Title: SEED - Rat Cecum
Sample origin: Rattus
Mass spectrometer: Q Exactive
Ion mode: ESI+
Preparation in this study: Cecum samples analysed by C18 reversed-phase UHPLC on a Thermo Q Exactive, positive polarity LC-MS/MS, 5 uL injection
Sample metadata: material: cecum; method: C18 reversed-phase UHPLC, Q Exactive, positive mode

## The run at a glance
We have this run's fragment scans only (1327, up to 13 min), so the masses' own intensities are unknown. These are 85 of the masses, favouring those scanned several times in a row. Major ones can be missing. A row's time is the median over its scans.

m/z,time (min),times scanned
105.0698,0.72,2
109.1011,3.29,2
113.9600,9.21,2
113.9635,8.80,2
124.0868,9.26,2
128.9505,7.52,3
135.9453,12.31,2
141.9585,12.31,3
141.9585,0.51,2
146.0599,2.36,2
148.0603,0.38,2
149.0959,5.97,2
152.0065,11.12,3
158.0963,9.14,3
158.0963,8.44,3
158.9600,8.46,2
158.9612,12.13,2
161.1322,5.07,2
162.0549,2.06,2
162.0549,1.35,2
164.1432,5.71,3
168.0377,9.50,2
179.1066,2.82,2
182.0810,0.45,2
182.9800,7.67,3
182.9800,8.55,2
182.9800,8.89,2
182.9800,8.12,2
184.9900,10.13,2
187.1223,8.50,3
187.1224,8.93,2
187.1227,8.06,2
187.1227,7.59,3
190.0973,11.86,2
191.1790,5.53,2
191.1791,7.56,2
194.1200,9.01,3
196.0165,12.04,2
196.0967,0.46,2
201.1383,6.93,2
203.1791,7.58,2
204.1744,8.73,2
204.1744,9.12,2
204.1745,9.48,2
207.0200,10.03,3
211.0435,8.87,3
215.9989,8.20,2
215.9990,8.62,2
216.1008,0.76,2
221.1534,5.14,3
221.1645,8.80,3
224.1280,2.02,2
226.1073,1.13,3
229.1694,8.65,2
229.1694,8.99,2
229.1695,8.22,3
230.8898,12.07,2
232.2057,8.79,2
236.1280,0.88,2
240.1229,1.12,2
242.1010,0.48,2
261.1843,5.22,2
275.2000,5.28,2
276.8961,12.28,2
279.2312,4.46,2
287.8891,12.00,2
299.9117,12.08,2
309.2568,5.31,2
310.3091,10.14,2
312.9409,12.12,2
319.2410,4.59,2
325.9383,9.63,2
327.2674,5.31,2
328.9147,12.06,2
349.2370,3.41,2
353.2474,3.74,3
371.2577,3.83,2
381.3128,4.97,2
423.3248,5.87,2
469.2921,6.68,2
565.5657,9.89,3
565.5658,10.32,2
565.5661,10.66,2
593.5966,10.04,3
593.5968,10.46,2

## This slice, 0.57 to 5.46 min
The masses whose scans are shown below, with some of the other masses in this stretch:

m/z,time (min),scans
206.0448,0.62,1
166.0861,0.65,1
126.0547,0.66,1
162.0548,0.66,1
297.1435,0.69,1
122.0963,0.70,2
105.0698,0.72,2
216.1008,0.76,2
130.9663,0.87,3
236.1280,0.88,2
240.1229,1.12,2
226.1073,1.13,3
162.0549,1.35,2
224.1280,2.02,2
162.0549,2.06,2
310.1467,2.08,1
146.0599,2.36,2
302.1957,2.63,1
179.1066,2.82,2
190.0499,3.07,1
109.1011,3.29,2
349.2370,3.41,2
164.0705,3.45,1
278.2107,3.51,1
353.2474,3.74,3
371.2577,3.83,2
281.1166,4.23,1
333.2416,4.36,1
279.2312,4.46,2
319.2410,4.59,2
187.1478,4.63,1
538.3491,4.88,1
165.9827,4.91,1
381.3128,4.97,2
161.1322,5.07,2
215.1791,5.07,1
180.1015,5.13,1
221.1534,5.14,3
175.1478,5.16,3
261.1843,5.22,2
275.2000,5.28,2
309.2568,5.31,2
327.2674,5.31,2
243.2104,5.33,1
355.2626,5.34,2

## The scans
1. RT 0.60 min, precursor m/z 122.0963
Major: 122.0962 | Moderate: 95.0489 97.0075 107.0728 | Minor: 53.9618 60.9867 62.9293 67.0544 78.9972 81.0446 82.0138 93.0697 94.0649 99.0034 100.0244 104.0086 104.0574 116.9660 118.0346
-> Tentative composition C8H12N+.

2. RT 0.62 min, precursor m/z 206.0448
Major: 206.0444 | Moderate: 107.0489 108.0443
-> Tentative composition C10H8NO4+. Confidence 0.77.
Peak assignments: 206.0444 precursor; 108.0443 C6H6NO+ loss of C4H2O3; 107.0489 C7H7O+ loss of C3HNO3

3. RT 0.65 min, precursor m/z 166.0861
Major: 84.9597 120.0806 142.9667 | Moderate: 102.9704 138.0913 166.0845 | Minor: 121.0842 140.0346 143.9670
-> [M+H]+ of C9H11NO2, probably Phenylalanine, NC(Cc1ccccc1)C(=O)O.

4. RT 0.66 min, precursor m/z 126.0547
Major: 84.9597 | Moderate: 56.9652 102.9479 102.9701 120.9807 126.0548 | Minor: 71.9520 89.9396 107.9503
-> Composition C6H8NO2+; not identified further. A better scan would help confirm this. Some main peaks are unassigned, so the spectrum may be mixed.

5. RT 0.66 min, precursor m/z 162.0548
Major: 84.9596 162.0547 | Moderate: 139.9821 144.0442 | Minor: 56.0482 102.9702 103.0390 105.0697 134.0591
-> Composition C9H8NO2+; not identified further. A better scan would help confirm this.

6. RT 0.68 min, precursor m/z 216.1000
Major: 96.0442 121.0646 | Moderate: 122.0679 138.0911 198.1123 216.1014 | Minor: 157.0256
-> Ion C13H14NO2+, likely [M+H]+ of C13H13NO2; structure open. Confidence 0.86.
Peak assignments: 216.1014 precursor; 121.0646 C8H9O+ loss of C5H5NO; 96.0442 C5H6NO+

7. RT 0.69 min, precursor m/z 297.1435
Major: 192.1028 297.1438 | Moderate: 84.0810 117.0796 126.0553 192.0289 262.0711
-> Composition C14H21N2O5+; not identified further. A better scan would help confirm this.

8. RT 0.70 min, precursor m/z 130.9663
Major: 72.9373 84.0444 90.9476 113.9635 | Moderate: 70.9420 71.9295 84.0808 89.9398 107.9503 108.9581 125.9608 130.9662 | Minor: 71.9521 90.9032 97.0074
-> Likely inorganic or metal-containing ion. Confidence 0.80.

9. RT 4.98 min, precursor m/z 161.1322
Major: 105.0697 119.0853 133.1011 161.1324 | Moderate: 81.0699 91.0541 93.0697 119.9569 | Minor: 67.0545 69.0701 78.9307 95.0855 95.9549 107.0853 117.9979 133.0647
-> Composition C12H17+; not identified further. Confidence 0.99.
Peak assignments: 161.1324 precursor; 133.1011 C10H13+ loss of C2H4; 119.0853 C9H11+ loss of C3H6; 107.0853 C8H11+ loss of C4H6; 105.0697 C8H9+ loss of C4H8; 95.0855 C7H11+ loss of C5H6; 93.0697 C7H9+ loss of C5H8; 91.0541 C7H7+ loss of C5H10; 81.0699 C6H9+ loss of C6H8; 69.0701 C5H9+ loss of C7H8; 67.0545 C5H7+ loss of C7H10

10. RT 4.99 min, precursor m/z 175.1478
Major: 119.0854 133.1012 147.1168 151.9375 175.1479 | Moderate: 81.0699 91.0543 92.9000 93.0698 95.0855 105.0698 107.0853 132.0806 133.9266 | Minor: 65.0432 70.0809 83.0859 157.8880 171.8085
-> Composition C13H19+; not identified further. Confidence 1.00.
Peak assignments: 175.1479 precursor; 147.1168 C11H15+ loss of C2H4; 133.1012 C10H13+ loss of C3H6; 119.0854 C9H11+ loss of C4H8; 107.0853 C8H11+ loss of C5H8; 105.0698 C8H9+ loss of C5H10; 95.0855 C7H11+ loss of C6H8; 93.0698 C7H9+ loss of C6H10; 91.0543 C7H7+ loss of C6H12; 83.0859 C6H11+ loss of C7H8; 81.0699 C6H9+ loss of C7H10

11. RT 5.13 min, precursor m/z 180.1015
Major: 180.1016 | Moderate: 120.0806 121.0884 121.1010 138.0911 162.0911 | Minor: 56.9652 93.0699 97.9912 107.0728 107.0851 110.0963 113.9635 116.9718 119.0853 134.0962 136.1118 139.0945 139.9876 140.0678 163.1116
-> Composition C10H14NO2+; not identified further. Confidence 0.99.
Peak assignments: 180.1016 precursor; 162.0911 C10H12NO+ loss of H2O; 138.0911 C8H12NO+ loss of C2H2O; 136.1118 C9H14N+ loss of CO2; 134.0962 C9H12N+ loss of CH2O2; 121.1010 C9H13+ loss of CHNO2; 121.0884 C8H11N+•; 120.0806 C8H10N+ loss of C2H4O2; 119.0853 C9H11+ loss of CH3NO2; 110.0963 C7H12N+ loss of C3H2O2; 107.0851 C8H11+ loss of C2H3NO2; 93.0699 C7H9+ loss of C3H5NO2

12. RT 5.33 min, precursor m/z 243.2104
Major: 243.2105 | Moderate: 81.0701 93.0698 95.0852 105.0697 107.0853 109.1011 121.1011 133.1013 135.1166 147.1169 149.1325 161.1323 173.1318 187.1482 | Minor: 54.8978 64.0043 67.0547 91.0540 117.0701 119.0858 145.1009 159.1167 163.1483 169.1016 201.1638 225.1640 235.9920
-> Composition C18H27+; not identified further. Confidence 1.00.
Peak assignments: 243.2105 precursor; 201.1638 C15H21+ loss of C3H6; 187.1482 C14H19+ loss of C4H8; 173.1318 C13H17+ loss of C5H10; 163.1483 C12H19+ loss of C6H8; 161.1323 C12H17+ loss of C6H10; 159.1167 C12H15+ loss of C6H12; 149.1325 C11H17+ loss of C7H10; 147.1169 C11H15+ loss of C7H12; 145.1009 C11H13+ loss of C7H14; 135.1166 C10H15+; 133.1013 C10H13+; 121.1011 C9H13+; 119.0858 C9H11+; 117.0701 C9H9+; 109.1011 C8H13+; 107.0853 C8H11+; 105.0697 C8H9+; 95.0852 C7H11+; 93.0698 C7H9+; 91.0540 C7H7+; 81.0701 C6H9+; 67.0547 C5H7+

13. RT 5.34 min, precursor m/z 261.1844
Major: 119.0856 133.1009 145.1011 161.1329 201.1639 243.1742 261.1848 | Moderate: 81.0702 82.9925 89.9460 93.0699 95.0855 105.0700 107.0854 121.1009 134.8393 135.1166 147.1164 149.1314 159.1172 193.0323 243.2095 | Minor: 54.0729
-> Composition C17H25O2+; not identified further. Confidence 1.00.
Peak assignments: 261.1848 precursor; 243.1742 C17H23O+ loss of H2O; 201.1639 C15H21+ loss of C2H4O2; 161.1329 C12H17+; 159.1172 C12H15+; 149.1314 C11H17+; 147.1164 C11H15+; 145.1011 C11H13+; 135.1166 C10H15+; 133.1009 C10H13+; 121.1009 C9H13+; 119.0856 C9H11+; 107.0854 C8H11+; 105.0700 C8H9+; 95.0855 C7H11+; 93.0699 C7H9+; 81.0702 C6H9+

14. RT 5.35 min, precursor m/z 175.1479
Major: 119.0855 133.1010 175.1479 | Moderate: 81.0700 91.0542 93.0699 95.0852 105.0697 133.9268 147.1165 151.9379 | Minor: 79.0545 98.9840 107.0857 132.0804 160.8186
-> Composition C13H19+; not identified further. Confidence 1.00.
Peak assignments: 175.1479 precursor; 147.1165 C11H15+ loss of C2H4; 133.1010 C10H13+ loss of C3H6; 119.0855 C9H11+ loss of C4H8; 107.0857 C8H11+ loss of C5H8; 105.0697 C8H9+ loss of C5H10; 95.0852 C7H11+ loss of C6H8; 93.0699 C7H9+ loss of C6H10; 91.0542 C7H7+ loss of C6H12; 81.0700 C6H9+ loss of C7H10; 79.0545 C6H7+ loss of C7H12

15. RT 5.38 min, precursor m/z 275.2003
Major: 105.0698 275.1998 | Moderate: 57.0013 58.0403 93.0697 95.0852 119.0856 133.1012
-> Composition C18H27O2+; not identified further. Confidence 0.98.
Peak assignments: 275.1998 precursor; 133.1012 C10H13+; 119.0856 C9H11+; 105.0698 C8H9+; 95.0852 C7H11+; 93.0697 C7H9+
Structure candidates for C18H26O2 [M+H]+, most likely first: Cc1cc(C)c(CC2CC(C)CCC2C(=O)O)c(C)c1, p=0.09; Cc1cc(C)c(CC(=O)C2(O)CCC(C)CC2)c(C)c1, p=0.03; other, p=0.88

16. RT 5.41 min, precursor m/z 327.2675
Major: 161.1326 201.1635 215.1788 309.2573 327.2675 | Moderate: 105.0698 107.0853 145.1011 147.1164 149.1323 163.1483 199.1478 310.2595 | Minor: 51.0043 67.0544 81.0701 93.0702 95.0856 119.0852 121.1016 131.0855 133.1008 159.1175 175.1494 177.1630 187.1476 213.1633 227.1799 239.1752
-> Composition C23H35O+; not identified further. Confidence 1.00. Likely class: Steroids and steroid derivatives.
Peak assignments: 327.2675 precursor; 309.2573 C23H33+ loss of H2O; 227.1799 C17H23+; 215.1788 C16H23+; 213.1633 C16H21+; 201.1635 C15H21+; 199.1478 C15H19+; 187.1476 C14H19+; 177.1630 C13H21+; 163.1483 C12H19+; 161.1326 C12H17+; 159.1175 C12H15+; 149.1323 C11H17+; 147.1164 C11H15+; 145.1011 C11H13+; 133.1008 C10H13+; 131.0855 C10H11+; 121.1016 C9H13+; 119.0852 C9H11+; 107.0853 C8H11+; 105.0698 C8H9+; 95.0856 C7H11+; 93.0702 C7H9+; 81.0701 C6H9+; 67.0544 C5H7+
Structure candidates for C23H34O [M+H]+, most likely first: C=C1C=CCC23CCC4C(CCC5CC(O)CCC54C)C2CCC13, p=0.07; C#CC(C)C1CCC2C3CC=C4CC(O)CCC4(C)C3CCC12C, p=0.06; CC1CC(O)CC2CCC3=C4CCC5CCCCC5C4=CCC3C12, p=0.03; other, p=0.84

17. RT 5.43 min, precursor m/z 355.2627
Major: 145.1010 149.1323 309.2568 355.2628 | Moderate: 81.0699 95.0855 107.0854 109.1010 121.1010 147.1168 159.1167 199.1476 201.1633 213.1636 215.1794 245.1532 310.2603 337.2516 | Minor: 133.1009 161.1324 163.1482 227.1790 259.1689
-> Composition C24H35O2+; not identified further. Confidence 1.00.
Peak assignments: 355.2628 precursor; 337.2516 C24H33O+ loss of H2O; 309.2568 C23H33+ loss of CH2O2; 259.1689 C17H23O2+ loss of C7H12; 245.1532 C16H21O2+; 227.1790 C17H23+; 215.1794 C16H23+; 213.1636 C16H21+; 201.1633 C15H21+; 199.1476 C15H19+; 163.1482 C12H19+; 161.1324 C12H17+; 159.1167 C12H15+; 149.1323 C11H17+; 147.1168 C11H15+; 145.1010 C11H13+; 133.1009 C10H13+; 121.1010 C9H13+; 109.1010 C8H13+; 107.0854 C8H11+; 95.0855 C7H11+; 81.0699 C6H9+

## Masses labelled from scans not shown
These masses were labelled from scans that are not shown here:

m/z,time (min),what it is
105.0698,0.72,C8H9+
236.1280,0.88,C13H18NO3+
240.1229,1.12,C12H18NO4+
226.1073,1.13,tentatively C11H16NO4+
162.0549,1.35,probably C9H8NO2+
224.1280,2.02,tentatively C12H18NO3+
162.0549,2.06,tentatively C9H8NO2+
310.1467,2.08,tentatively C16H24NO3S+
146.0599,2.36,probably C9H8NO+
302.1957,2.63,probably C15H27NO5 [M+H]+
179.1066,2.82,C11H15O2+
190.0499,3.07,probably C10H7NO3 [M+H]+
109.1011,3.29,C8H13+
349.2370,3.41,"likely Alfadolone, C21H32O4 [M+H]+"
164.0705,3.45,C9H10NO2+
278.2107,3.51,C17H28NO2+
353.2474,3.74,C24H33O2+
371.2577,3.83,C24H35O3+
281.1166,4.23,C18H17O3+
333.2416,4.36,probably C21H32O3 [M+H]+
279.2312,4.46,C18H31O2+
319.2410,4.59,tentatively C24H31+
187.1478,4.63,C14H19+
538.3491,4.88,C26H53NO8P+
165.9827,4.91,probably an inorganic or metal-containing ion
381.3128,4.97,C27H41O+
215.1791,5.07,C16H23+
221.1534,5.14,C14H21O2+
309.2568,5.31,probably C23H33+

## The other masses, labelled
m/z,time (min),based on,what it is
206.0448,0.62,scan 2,tentatively C10H8NO4+
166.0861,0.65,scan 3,"likely Phenylalanine, C9H11NO2 [M+H]+"
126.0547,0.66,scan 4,probably C6H8NO2+ (the spectrum may be mixed)
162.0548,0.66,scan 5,probably C9H8NO2+
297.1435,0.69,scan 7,probably C14H21N2O5+
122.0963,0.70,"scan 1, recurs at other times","tentatively C8H12N+ (perhaps background, or a peak's tail)"
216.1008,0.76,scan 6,probably C13H13NO2 [M+H]+
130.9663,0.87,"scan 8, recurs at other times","probably an inorganic or metal-containing ion (perhaps background, or a peak's tail)"
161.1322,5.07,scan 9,C12H17+
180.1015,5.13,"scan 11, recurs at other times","C10H14NO2+ (perhaps background, or a peak's tail)"
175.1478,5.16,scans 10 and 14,C13H19+
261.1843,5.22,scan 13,C17H25O2+
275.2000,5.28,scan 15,C18H27O2+
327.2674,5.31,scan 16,C23H35O+
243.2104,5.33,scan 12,C18H27+
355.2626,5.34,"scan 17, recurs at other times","C24H35O2+ (perhaps background, or a peak's tail)"